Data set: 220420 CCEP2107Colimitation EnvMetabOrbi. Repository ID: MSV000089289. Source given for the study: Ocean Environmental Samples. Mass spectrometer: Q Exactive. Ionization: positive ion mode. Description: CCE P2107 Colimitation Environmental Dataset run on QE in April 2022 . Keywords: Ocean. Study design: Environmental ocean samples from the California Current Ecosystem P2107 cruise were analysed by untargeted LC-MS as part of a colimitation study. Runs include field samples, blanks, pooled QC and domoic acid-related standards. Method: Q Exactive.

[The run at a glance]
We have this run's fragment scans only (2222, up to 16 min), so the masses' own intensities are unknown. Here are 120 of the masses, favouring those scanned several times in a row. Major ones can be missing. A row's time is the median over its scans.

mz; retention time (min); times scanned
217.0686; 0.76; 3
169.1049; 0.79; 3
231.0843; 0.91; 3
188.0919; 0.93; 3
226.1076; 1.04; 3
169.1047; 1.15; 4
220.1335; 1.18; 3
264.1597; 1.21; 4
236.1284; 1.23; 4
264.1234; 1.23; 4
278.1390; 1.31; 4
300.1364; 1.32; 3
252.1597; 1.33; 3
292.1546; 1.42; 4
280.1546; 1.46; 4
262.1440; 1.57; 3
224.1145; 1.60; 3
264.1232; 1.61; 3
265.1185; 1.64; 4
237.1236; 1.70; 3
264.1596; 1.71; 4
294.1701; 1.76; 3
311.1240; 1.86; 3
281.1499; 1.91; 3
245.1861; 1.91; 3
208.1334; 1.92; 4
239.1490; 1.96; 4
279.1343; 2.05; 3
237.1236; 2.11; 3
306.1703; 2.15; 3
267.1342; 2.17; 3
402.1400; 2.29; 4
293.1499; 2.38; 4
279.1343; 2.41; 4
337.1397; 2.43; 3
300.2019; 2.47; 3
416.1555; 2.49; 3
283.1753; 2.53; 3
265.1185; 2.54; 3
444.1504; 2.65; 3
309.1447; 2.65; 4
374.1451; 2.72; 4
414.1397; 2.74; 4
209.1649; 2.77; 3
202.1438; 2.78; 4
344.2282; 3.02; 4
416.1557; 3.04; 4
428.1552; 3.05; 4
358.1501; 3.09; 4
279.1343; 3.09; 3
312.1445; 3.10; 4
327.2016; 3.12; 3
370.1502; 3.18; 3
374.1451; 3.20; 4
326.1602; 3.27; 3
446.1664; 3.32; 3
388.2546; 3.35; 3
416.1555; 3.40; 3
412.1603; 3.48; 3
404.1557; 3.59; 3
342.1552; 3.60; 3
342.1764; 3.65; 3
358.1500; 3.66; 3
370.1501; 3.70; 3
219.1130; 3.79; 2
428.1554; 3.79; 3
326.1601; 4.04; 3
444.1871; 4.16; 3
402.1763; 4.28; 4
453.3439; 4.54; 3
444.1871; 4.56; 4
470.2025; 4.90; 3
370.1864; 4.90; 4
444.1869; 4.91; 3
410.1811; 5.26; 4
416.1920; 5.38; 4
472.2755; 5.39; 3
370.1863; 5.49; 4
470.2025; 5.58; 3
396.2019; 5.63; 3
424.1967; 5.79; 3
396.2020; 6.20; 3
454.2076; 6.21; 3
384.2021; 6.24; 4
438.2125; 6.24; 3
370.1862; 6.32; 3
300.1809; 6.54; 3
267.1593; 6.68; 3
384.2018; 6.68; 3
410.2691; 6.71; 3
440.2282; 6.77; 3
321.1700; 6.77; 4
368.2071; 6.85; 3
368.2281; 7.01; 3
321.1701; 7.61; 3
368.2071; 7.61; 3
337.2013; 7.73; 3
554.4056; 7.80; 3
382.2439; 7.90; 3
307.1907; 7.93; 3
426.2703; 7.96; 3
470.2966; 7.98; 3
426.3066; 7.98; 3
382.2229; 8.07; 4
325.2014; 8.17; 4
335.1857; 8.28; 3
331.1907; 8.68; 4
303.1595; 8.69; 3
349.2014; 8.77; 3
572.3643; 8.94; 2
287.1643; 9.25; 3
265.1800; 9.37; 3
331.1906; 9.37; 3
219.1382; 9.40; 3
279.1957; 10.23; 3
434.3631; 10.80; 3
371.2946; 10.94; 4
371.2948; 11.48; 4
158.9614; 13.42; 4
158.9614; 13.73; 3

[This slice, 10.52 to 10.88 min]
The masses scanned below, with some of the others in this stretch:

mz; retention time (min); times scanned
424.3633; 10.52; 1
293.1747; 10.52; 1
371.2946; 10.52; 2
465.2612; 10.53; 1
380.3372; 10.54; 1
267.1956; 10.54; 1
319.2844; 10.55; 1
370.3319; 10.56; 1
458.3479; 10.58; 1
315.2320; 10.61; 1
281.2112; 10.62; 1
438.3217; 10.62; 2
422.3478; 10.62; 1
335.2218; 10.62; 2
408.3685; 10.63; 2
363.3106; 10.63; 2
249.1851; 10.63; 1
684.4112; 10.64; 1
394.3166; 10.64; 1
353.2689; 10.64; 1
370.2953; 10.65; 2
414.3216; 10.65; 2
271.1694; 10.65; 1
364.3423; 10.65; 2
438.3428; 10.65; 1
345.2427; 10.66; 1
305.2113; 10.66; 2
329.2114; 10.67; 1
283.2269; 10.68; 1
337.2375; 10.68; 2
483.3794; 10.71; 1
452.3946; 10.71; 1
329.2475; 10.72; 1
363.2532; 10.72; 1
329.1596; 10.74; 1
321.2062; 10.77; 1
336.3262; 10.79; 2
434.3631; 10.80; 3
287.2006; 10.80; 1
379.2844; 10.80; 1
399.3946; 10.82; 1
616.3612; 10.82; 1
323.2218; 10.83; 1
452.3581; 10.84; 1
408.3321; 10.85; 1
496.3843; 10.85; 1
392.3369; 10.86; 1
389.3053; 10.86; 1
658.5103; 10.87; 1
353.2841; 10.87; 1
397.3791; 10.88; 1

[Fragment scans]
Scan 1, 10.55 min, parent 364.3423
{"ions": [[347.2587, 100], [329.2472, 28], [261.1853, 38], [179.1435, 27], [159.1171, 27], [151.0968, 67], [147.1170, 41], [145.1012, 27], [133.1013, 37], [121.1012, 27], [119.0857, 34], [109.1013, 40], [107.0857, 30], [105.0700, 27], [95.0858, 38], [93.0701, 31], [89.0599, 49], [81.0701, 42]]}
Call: Tentative composition C20H46NO4+. A better scan would help confirm this. (p = 0.72).
Fragment ions:
  179.1435 C12H19O+
  151.0968 C6H15O4+
  147.1170 C11H15+
  133.1013 C10H13+
  121.1012 C9H13+
  119.0857 C9H11+
  109.1013 C8H13+
  107.0857 C8H11+
  105.0700 C8H9+
  95.0858 C7H11+
  93.0701 C7H9+
  81.0701 C6H9+
Ranked candidates for C20H42O4 [M+NH4]+:
  2-[2-(2-tetradecoxyethoxy)ethoxy]ethanol, CCCCCCCCCCCCCCOCCOCCOCCO, p=32%
  other, p=68%

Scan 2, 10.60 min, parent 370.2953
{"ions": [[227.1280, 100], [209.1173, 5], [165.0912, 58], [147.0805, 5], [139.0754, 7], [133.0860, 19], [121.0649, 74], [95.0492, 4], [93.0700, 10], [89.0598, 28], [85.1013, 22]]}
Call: Likely formula C21H36O4 ([M+NH4]+, ion C21H40NO4+). (p = 0.99).
Fragment ions:
  227.1280 C12H19O4+
  165.0912 C10H13O2+
  147.0805 C10H11O+
  139.0754 C8H11O2+
  121.0649 C8H9O+
  93.0700 C7H9+
  85.1013 C6H13+
Ranked candidates for C21H36O4 [M+NH4]+:
  CCCCCCC(C)(C)c1ccc(OCCOCCOCCO)cc1, p=29%
  other, p=71%

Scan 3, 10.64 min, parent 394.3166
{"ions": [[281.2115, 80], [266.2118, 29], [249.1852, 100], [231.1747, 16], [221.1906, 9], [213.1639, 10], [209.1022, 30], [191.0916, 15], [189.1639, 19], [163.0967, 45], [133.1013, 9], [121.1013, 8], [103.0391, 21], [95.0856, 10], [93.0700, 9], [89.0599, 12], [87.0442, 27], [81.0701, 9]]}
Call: Likely formula C20H40O6 ([M+NH4]+, ion C20H44NO6+). A better scan would help confirm this. (p = 0.91).
Fragment ions:
  281.2115 C17H29O3+
  213.1639 C16H21+
  209.1022 C8H17O6+
  191.0916 C8H15O5+
  189.1639 C14H21+
  163.0967 C7H15O4+
  133.1013 C10H13+
  121.1013 C9H13+
  103.0391 C4H7O3+
  95.0856 C7H11+
  93.0700 C7H9+
  89.0599 C4H9O2+
  87.0442 C4H7O2+
  81.0701 C6H9+

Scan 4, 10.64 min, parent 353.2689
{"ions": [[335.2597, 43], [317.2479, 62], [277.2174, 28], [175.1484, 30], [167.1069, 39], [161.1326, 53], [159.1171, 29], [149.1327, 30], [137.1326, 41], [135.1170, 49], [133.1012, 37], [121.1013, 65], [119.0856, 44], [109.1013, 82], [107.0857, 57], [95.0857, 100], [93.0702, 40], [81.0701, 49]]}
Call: Likely formula C21H36O4 ([M+H]+, ion C21H37O4+). (p = 0.90).
Fragment ions:
  317.2479 C21H33O2+ (loss of 2 H2O)
  277.2174 C18H29O2+ (loss of C3H8O2)
  175.1484 C13H19+
  167.1069 C10H15O2+
  161.1326 C12H17+
  159.1171 C12H15+
  149.1327 C11H17+
  137.1326 C10H17+
  135.1170 C10H15+
  133.1012 C10H13+
  121.1013 C9H13+
  119.0856 C9H11+
  109.1013 C8H13+
  107.0857 C8H11+
  95.0857 C7H11+
  93.0702 C7H9+
  81.0701 C6H9+

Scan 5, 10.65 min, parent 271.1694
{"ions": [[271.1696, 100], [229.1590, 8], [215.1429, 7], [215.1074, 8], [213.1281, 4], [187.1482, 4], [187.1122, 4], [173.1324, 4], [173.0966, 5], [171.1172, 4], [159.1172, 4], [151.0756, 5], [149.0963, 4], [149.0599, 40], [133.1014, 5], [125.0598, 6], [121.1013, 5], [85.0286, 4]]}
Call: Composition C18H23O2+; not identified further. (p = 1.00).
Fragment ions:
  271.1696 C18H23O2+ (precursor)
  229.1590 C16H21O+ (loss of C2H2O)
  215.1429 C15H19O+ (loss of C3H4O)
  215.1074 C14H15O2+ (loss of C4H8)
  213.1281 C15H17O+ (loss of C3H6O)
  187.1482 C14H19+ (loss of C4H4O2)
  187.1122 C13H15O+ (loss of C5H8O)
  173.1324 C13H17+ (loss of C5H6O2)
  173.0966 C12H13O+ (loss of C6H10O)
  171.1172 C13H15+
  159.1172 C12H15+
  151.0756 C9H11O2+
  149.0963 C10H13O+
  149.0599 C9H9O2+
  133.1014 C10H13+
  125.0598 C7H9O2+
  121.1013 C9H13+
  85.0286 C4H5O2+

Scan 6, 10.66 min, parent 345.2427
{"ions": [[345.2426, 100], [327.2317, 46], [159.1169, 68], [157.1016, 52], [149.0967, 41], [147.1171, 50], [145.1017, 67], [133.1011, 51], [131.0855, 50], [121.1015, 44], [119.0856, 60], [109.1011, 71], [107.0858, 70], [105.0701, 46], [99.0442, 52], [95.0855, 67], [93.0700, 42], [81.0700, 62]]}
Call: Composition C22H33O3+; not identified further. (p = 0.99).
Fragment ions:
  345.2426 C22H33O3+ (precursor)
  327.2317 C22H31O2+ (loss of H2O)
  159.1169 C12H15+
  157.1016 C12H13+
  149.0967 C10H13O+
  147.1171 C11H15+
  145.1017 C11H13+
  133.1011 C10H13+
  131.0855 C10H11+
  121.1015 C9H13+
  119.0856 C9H11+
  109.1011 C8H13+
  107.0858 C8H11+
  105.0701 C8H9+
  99.0442 C5H7O2+
  95.0855 C7H11+
  93.0700 C7H9+
  81.0700 C6H9+

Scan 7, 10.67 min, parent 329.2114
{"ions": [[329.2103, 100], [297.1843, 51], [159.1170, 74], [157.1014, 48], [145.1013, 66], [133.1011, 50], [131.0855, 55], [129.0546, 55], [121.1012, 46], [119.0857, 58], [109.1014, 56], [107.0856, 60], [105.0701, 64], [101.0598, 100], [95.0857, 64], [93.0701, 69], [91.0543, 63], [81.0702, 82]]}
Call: Tentatively the lipid FA 20:7;O methyl ester (C21H28O3, [M+H]+). (p = 0.53).
Fragment ions:
  329.2103 C21H29O3+ (precursor)
  297.1843 C20H25O2+ (loss of CH4O)
  159.1170 C12H15+
  157.1014 C12H13+
  145.1013 C11H13+
  133.1011 C10H13+
  131.0855 C10H11+
  129.0546 C6H9O3+
  121.1012 C9H13+
  119.0857 C9H11+
  109.1014 C8H13+
  107.0856 C8H11+
  105.0701 C8H9+
  101.0598 C5H9O2+
  95.0857 C7H11+
  93.0701 C7H9+
  91.0543 C7H7+
  81.0702 C6H9+

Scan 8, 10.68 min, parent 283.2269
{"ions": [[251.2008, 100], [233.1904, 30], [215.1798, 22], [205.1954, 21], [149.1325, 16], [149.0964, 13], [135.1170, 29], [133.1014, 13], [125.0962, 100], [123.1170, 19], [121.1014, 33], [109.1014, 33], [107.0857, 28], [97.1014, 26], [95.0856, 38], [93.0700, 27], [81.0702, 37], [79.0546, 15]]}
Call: Tentatively the lipid FA 16:2;O methyl ester (C17H30O3, [M+H]+). (p = 0.83).
Fragment ions:
  251.2008 C16H27O2+ (loss of CH4O)
  233.1904 C16H25O+
  215.1798 C16H23+
  205.1954 C15H25+ (loss of C2H6O3)
  149.1325 C11H17+
  149.0964 C10H13O+
  135.1170 C10H15+
  133.1014 C10H13+
  125.0962 C8H13O+
  123.1170 C9H15+
  121.1014 C9H13+
  109.1014 C8H13+
  107.0857 C8H11+
  97.1014 C7H13+
  95.0856 C7H11+
  93.0700 C7H9+
  81.0702 C6H9+
  79.0546 C6H7+

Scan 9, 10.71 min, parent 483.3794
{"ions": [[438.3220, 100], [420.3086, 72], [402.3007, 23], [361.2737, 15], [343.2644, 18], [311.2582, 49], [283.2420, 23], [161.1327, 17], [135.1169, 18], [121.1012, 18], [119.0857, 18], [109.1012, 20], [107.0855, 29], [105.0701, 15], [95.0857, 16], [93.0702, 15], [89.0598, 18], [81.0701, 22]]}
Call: Tentative composition C27H51N2O5+. This ion alone may not settle the call. (p = 0.59).
Fragment ions:
  438.3220 C25H44NO5+ (loss of C2H7N)
  402.3007 C25H40NO3+
  311.2582 C19H35O3+
  161.1327 C12H17+
  135.1169 C10H15+
  121.1012 C9H13+
  119.0857 C9H11+
  109.1012 C8H13+
  107.0855 C8H11+
  105.0701 C8H9+
  95.0857 C7H11+
  93.0702 C7H9+
  81.0701 C6H9+

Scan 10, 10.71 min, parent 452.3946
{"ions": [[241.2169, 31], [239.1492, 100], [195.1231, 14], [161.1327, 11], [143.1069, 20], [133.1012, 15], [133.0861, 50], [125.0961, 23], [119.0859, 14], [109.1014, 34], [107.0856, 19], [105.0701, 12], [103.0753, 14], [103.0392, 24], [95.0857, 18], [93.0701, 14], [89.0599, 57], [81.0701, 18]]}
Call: Likely formula C24H50O6 ([M+NH4]+, ion C24H54NO6+). (p = 0.87).
Fragment ions:
  241.2169 C15H29O2+
  239.1492 C10H23O6+
  195.1231 C8H19O5+
  161.1327 C12H17+
  143.1069 C8H15O2+
  133.1012 C10H13+
  125.0961 C8H13O+
  119.0859 C9H11+
  109.1014 C8H13+
  107.0856 C8H11+
  105.0701 C8H9+
  103.0753 C5H11O2+
  103.0392 C4H7O3+
  95.0857 C7H11+
  93.0701 C7H9+
  81.0701 C6H9+

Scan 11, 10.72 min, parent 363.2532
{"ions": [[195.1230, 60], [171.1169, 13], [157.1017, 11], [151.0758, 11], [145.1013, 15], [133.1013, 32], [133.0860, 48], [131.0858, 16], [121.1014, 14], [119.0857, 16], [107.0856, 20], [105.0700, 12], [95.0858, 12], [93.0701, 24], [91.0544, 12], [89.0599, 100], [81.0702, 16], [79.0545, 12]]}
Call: Likely formula C22H34O4 ([M+H]+, ion C22H35O4+). (p = 0.94).
Fragment ions:
  171.1169 C13H15+
  157.1017 C12H13+
  151.0758 C9H11O2+
  145.1013 C11H13+
  133.1013 C10H13+
  131.0858 C10H11+
  121.1014 C9H13+
  119.0857 C9H11+
  107.0856 C8H11+
  105.0700 C8H9+
  95.0858 C7H11+
  93.0701 C7H9+
  91.0544 C7H7+
  81.0702 C6H9+
  79.0545 C6H7+

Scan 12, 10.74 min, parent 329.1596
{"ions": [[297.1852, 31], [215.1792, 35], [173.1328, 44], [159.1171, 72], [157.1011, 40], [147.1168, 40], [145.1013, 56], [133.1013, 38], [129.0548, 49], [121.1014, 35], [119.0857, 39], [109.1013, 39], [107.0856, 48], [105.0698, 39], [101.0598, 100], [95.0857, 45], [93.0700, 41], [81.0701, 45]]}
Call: Tentative composition C16H25O7+. (p = 0.75).
Fragment ions:
  173.1328 C13H17+
  159.1171 C12H15+
  157.1011 C12H13+
  147.1168 C11H15+
  145.1013 C11H13+
  133.1013 C10H13+
  129.0548 C6H9O3+
  121.1014 C9H13+
  119.0857 C9H11+
  109.1013 C8H13+
  107.0856 C8H11+
  105.0698 C8H9+
  101.0598 C5H9O2+
  95.0857 C7H11+
  93.0700 C7H9+
  81.0701 C6H9+

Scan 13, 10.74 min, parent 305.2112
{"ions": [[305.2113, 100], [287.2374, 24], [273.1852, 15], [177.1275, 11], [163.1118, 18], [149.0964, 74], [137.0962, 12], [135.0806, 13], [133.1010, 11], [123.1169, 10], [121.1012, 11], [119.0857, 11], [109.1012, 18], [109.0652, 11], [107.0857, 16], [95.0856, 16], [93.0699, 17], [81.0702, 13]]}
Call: Likely formula C19H28O3 ([M+H]+, ion C19H29O3+). (p = 0.71).
Fragment ions:
  305.2113 C19H29O3+ (precursor)
  273.1852 C18H25O2+ (loss of CH4O)
  177.1275 C12H17O+
  163.1118 C11H15O+
  149.0964 C10H13O+
  137.0962 C9H13O+
  135.0806 C9H11O+
  133.1010 C10H13+
  123.1169 C9H15+
  121.1012 C9H13+
  119.0857 C9H11+
  109.1012 C8H13+
  109.0652 C7H9O+
  107.0857 C8H11+
  95.0856 C7H11+
  93.0699 C7H9+
  81.0702 C6H9+

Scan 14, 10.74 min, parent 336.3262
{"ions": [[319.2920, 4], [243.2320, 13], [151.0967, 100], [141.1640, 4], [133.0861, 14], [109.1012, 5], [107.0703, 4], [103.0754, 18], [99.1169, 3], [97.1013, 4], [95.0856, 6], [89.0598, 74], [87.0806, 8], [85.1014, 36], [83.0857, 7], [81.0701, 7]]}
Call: Tentative composition C22H42NO+. Much of the strong signal is not assigned to this ion.

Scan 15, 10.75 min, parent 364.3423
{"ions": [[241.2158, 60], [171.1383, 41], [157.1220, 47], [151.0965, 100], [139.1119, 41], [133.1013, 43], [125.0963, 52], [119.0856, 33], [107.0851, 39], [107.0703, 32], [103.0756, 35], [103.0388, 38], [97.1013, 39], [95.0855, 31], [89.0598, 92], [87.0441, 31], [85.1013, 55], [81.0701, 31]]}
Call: Likely formula C20H42O4 ([M+NH4]+, ion C20H46NO4+). A better scan would help confirm this. (p = 0.70).
Fragment ions:
  171.1383 C10H19O2+
  157.1220 C9H17O2+
  151.0965 C6H15O4+
  139.1119 C9H15O+
  133.1013 C10H13+
  125.0963 C8H13O+
  119.0856 C9H11+
  107.0851 C8H11+
  107.0703 C4H11O3+
  103.0756 C5H11O2+
  103.0388 C4H7O3+
  97.1013 C7H13+
  95.0855 C7H11+
  87.0441 C4H7O2+
  85.1013 C6H13+
  81.0701 C6H9+

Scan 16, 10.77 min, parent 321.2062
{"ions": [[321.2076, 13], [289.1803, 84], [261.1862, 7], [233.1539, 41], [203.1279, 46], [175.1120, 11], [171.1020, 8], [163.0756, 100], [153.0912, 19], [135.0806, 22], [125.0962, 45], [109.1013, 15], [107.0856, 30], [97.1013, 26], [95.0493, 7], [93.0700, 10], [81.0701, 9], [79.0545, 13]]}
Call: Likely formula C19H28O4 ([M+H]+, ion C19H29O4+). (p = 0.98).
Fragment ions:
  321.2076 C19H29O4+ (precursor)
  289.1803 C18H25O3+ (loss of CH4O)
  233.1539 C15H21O2+ (loss of C4H8O2)
  203.1279 C10H19O4+
  175.1120 C12H15O+
  171.1020 C9H15O3+
  163.0756 C10H11O2+
  153.0912 C9H13O2+
  135.0806 C9H11O+
  125.0962 C8H13O+
  109.1013 C8H13+
  107.0856 C8H11+
  97.1013 C7H13+
  95.0493 C6H7O+
  93.0700 C7H9+
  81.0701 C6H9+
  79.0545 C6H7+

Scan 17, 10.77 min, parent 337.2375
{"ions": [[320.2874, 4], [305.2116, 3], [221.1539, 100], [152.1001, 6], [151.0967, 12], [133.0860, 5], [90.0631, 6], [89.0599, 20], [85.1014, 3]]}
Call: Likely formula C20H32O4 ([M+H]+, ion C20H33O4+). (p = 0.89).
Fragment ions:
  221.1539 C14H21O2+
  151.0967 C6H15O4+

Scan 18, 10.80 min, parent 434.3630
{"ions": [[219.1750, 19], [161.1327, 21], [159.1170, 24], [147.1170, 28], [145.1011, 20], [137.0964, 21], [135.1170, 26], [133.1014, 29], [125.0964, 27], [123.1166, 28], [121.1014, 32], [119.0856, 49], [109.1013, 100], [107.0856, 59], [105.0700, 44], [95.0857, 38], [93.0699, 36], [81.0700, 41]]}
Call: Likely formula C27H44O3 ([M+NH4]+, ion C27H48NO3+). (p = 0.77).
Fragment ions:
  219.1750 C15H23O+
  161.1327 C12H17+
  159.1170 C12H15+
  147.1170 C11H15+
  145.1011 C11H13+
  137.0964 C9H13O+
  135.1170 C10H15+
  133.1014 C10H13+
  125.0964 C8H13O+
  123.1166 C9H15+
  121.1014 C9H13+
  119.0856 C9H11+
  109.1013 C8H13+
  107.0856 C8H11+
  105.0700 C8H9+
  95.0857 C7H11+
  93.0699 C7H9+
  81.0700 C6H9+

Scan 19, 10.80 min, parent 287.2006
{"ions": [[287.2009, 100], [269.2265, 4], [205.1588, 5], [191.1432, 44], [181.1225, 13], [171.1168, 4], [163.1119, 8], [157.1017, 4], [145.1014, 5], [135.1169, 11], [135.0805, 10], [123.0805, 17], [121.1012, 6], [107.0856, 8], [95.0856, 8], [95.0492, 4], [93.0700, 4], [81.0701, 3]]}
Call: Composition C19H27O2+; not identified further. (p = 1.00).
Fragment ions:
  287.2009 C19H27O2+ (precursor)
  205.1588 C14H21O+ (loss of C5H6O)
  191.1432 C13H19O+ (loss of C6H8O)
  181.1225 C11H17O2+
  171.1168 C13H15+
  163.1119 C11H15O+
  157.1017 C12H13+
  145.1014 C11H13+
  135.1169 C10H15+
  135.0805 C9H11O+
  123.0805 C8H11O+
  121.1012 C9H13+
  107.0856 C8H11+
  95.0856 C7H11+
  95.0492 C6H7O+
  93.0700 C7H9+
  81.0701 C6H9+

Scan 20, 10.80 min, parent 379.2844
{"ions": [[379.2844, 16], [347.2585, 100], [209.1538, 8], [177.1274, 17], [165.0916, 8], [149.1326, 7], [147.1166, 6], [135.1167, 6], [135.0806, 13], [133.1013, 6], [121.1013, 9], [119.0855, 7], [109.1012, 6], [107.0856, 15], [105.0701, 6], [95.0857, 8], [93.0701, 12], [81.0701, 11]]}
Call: Composition C23H39O4+; not identified further. (p = 0.99).
Fragment ions:
  379.2844 C23H39O4+ (precursor)
  347.2585 C22H35O3+ (loss of CH4O)
  209.1538 C13H21O2+
  177.1274 C12H17O+
  165.0916 C10H13O2+
  149.1326 C11H17+
  147.1166 C11H15+
  135.1167 C10H15+
  135.0806 C9H11O+
  133.1013 C10H13+
  121.1013 C9H13+
  119.0855 C9H11+
  109.1012 C8H13+
  107.0856 C8H11+
  105.0701 C8H9+
  95.0857 C7H11+
  93.0701 C7H9+
  81.0701 C6H9+

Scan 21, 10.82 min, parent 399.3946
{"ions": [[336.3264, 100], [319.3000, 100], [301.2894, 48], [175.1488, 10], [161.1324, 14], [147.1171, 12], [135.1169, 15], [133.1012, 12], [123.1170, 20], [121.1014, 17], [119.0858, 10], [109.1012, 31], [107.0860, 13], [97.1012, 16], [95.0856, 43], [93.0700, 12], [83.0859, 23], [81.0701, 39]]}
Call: By mass alone: 161.1324 C12H17+, 147.1171 C11H15+, 135.1169 C10H15+, 133.1012 C10H13+, 123.1170 C9H15+, 121.1014 C9H13+, 119.0858 C9H11+, 109.1012 C8H13+, 107.0860 C8H11+, 97.1012 C7H13+, 95.0856 C7H11+, 93.0700 C7H9+, 83.0859 C6H11+, 81.0701 C6H9+. Tentative formulas, best first: C24H51N2O2+ 0.45. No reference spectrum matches.

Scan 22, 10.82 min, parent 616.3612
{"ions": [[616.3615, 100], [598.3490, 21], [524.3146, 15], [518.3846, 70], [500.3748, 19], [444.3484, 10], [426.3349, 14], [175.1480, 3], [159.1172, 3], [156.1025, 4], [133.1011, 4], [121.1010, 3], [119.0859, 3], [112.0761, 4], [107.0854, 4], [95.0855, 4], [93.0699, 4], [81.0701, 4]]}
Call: Mass differences fit H3PO4 to 518.3846. By mass alone: 156.1025 C8H14NO2+, 133.1011 C10H13+, 112.0761 C6H10NO+, 107.0854 C8H11+, 95.0855 C7H11+, 93.0699 C7H9+, 81.0701 C6H9+. No formula scored well. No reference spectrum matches.

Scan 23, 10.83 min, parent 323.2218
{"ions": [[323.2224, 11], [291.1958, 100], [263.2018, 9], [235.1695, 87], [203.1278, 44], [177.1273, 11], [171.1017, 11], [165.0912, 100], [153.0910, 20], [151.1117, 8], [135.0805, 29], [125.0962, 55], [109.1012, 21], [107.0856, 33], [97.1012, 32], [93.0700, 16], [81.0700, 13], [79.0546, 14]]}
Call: Likely formula C19H30O4 ([M+H]+, ion C19H31O4+). (p = 0.87).
Fragment ions:
  323.2224 C19H31O4+ (precursor)
  291.1958 C18H27O3+ (loss of CH4O)
  263.2018 C17H27O2+ (loss of C2H4O2)
  235.1695 C15H23O2+ (loss of C4H8O2)
  203.1278 C10H19O4+
  177.1273 C12H17O+
  171.1017 C9H15O3+
  165.0912 C10H13O2+
  153.0910 C9H13O2+
  151.1117 C10H15O+
  135.0805 C9H11O+
  125.0962 C8H13O+
  109.1012 C8H13+
  107.0856 C8H11+
  97.1012 C7H13+
  93.0700 C7H9+
  81.0700 C6H9+
  79.0546 C6H7+

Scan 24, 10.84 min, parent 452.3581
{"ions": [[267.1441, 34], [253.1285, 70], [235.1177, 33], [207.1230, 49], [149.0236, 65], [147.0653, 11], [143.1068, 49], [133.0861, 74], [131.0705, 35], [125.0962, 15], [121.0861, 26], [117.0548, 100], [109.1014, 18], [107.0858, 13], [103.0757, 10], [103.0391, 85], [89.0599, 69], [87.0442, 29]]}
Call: Likely formula C23H46O7 ([M+NH4]+, ion C23H50NO7+). (p = 0.92). Likely class: Carboxylic acids and derivatives.
Fragment ions:
  267.1441 C11H23O7+
  253.1285 C10H21O7+
  235.1177 C10H19O6+
  207.1230 C9H19O5+
  147.0653 C6H11O4+
  143.1068 C8H15O2+
  133.0861 C6H13O3+
  131.0705 C6H11O3+
  125.0962 C8H13O+
  121.0861 C5H13O3+
  117.0548 C5H9O3+
  109.1014 C8H13+
  107.0858 C8H11+
  103.0757 C5H11O2+
  103.0391 C4H7O3+
  89.0599 C4H9O2+
  87.0442 C4H7O2+

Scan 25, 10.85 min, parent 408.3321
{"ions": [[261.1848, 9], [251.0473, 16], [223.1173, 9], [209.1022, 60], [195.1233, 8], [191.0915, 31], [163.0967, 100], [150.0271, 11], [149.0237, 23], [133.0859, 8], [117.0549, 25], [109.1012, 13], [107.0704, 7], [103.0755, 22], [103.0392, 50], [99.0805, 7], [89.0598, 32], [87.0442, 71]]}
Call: Likely formula C21H42O6 ([M+NH4]+, ion C21H46NO6+). A better scan would help confirm this. (p = 0.72).
Fragment ions:
  223.1173 C9H19O6+
  209.1022 C8H17O6+
  195.1233 C8H19O5+
  191.0915 C8H15O5+
  163.0967 C7H15O4+
  117.0549 C5H9O3+
  109.1012 C8H13+
  107.0704 C4H11O3+
  103.0755 C5H11O2+
  103.0392 C4H7O3+
  99.0805 C6H11O+
  87.0442 C4H7O2+
Ranked candidates for C21H42O6 [M+NH4]+:
  tridecyl 2-[2-[2-(2-hydroxyethoxy)ethoxy]ethoxy]acetate, CCCCCCCCCCCCCOC(=O)COCCOCCOCCO, p=7%
  2-[2-[2-(2-tridecoxyethoxy)ethoxy]ethoxy]acetic acid, CCCCCCCCCCCCCOCCOCCOCCOCC(=O)O, p=7%
  other, p=86%

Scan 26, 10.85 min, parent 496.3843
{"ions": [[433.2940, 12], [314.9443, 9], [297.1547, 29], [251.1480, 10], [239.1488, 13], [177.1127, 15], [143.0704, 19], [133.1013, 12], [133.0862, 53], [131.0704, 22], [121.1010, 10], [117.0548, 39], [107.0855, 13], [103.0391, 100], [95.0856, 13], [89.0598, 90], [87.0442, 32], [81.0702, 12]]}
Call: Likely formula C25H50O8 ([M+NH4]+, ion C25H54NO8+). (p = 0.89). Likely class: Carboxylic acids and derivatives.
Fragment ions:
  297.1547 C12H25O8+
  239.1488 C10H23O6+
  177.1127 C8H17O4+
  143.0704 C7H11O3+
  133.1013 C10H13+
  133.0862 C6H13O3+
  131.0704 C6H11O3+
  121.1010 C9H13+
  117.0548 C5H9O3+
  107.0855 C8H11+
  103.0391 C4H7O3+
  95.0856 C7H11+
  89.0598 C4H9O2+
  87.0442 C4H7O2+
  81.0702 C6H9+

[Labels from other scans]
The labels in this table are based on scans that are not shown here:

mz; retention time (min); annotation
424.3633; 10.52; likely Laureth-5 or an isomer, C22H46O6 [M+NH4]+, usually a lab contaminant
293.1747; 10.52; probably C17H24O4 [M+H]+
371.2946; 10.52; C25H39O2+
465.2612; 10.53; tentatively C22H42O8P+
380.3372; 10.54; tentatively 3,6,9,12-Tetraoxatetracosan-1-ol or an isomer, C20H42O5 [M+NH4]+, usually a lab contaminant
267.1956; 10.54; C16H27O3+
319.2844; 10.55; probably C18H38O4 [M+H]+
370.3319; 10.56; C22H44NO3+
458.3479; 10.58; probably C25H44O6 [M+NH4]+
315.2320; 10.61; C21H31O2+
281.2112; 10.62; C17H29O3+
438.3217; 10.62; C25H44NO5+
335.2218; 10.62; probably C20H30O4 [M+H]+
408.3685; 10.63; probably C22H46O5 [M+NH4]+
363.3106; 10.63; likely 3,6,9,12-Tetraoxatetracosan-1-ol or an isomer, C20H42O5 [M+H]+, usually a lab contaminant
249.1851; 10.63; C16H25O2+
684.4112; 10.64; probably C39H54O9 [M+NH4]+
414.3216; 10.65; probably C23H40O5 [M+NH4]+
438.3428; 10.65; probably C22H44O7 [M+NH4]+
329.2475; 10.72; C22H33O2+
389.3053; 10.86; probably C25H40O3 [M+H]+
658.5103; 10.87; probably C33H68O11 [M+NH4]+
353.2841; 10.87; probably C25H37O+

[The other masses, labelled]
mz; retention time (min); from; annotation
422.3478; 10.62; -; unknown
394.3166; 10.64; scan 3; probably C20H40O6 [M+NH4]+
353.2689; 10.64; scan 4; probably C21H36O4 [M+H]+
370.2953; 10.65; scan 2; probably C21H36O4 [M+NH4]+
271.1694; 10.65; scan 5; C18H23O2+
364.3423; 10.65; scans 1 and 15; probably C20H42O4 [M+NH4]+
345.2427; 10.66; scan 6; C22H33O3+
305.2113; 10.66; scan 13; probably C19H28O3 [M+H]+
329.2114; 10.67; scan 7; tentatively FA 20:7;O methyl ester, C21H28O3 [M+H]+
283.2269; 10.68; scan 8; tentatively FA 16:2;O methyl ester, C17H30O3 [M+H]+
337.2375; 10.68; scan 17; probably C20H32O4 [M+H]+
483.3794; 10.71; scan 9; tentatively C27H51N2O5+
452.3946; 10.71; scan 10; probably C24H50O6 [M+NH4]+
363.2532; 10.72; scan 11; probably C22H34O4 [M+H]+
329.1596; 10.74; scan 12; tentatively C16H25O7+
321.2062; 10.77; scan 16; probably C19H28O4 [M+H]+
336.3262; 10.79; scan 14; tentatively C22H42NO+ (the spectrum may be mixed)
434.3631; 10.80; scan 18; probably C27H44O3 [M+NH4]+
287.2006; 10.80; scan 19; C19H27O2+
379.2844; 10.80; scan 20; C23H39O4+
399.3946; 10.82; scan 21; unknown
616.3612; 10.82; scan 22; unknown
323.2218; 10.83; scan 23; probably C19H30O4 [M+H]+
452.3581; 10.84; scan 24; probably C23H46O7 [M+NH4]+
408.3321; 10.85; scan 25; probably C21H42O6 [M+NH4]+
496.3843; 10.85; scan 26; probably C25H50O8 [M+NH4]+
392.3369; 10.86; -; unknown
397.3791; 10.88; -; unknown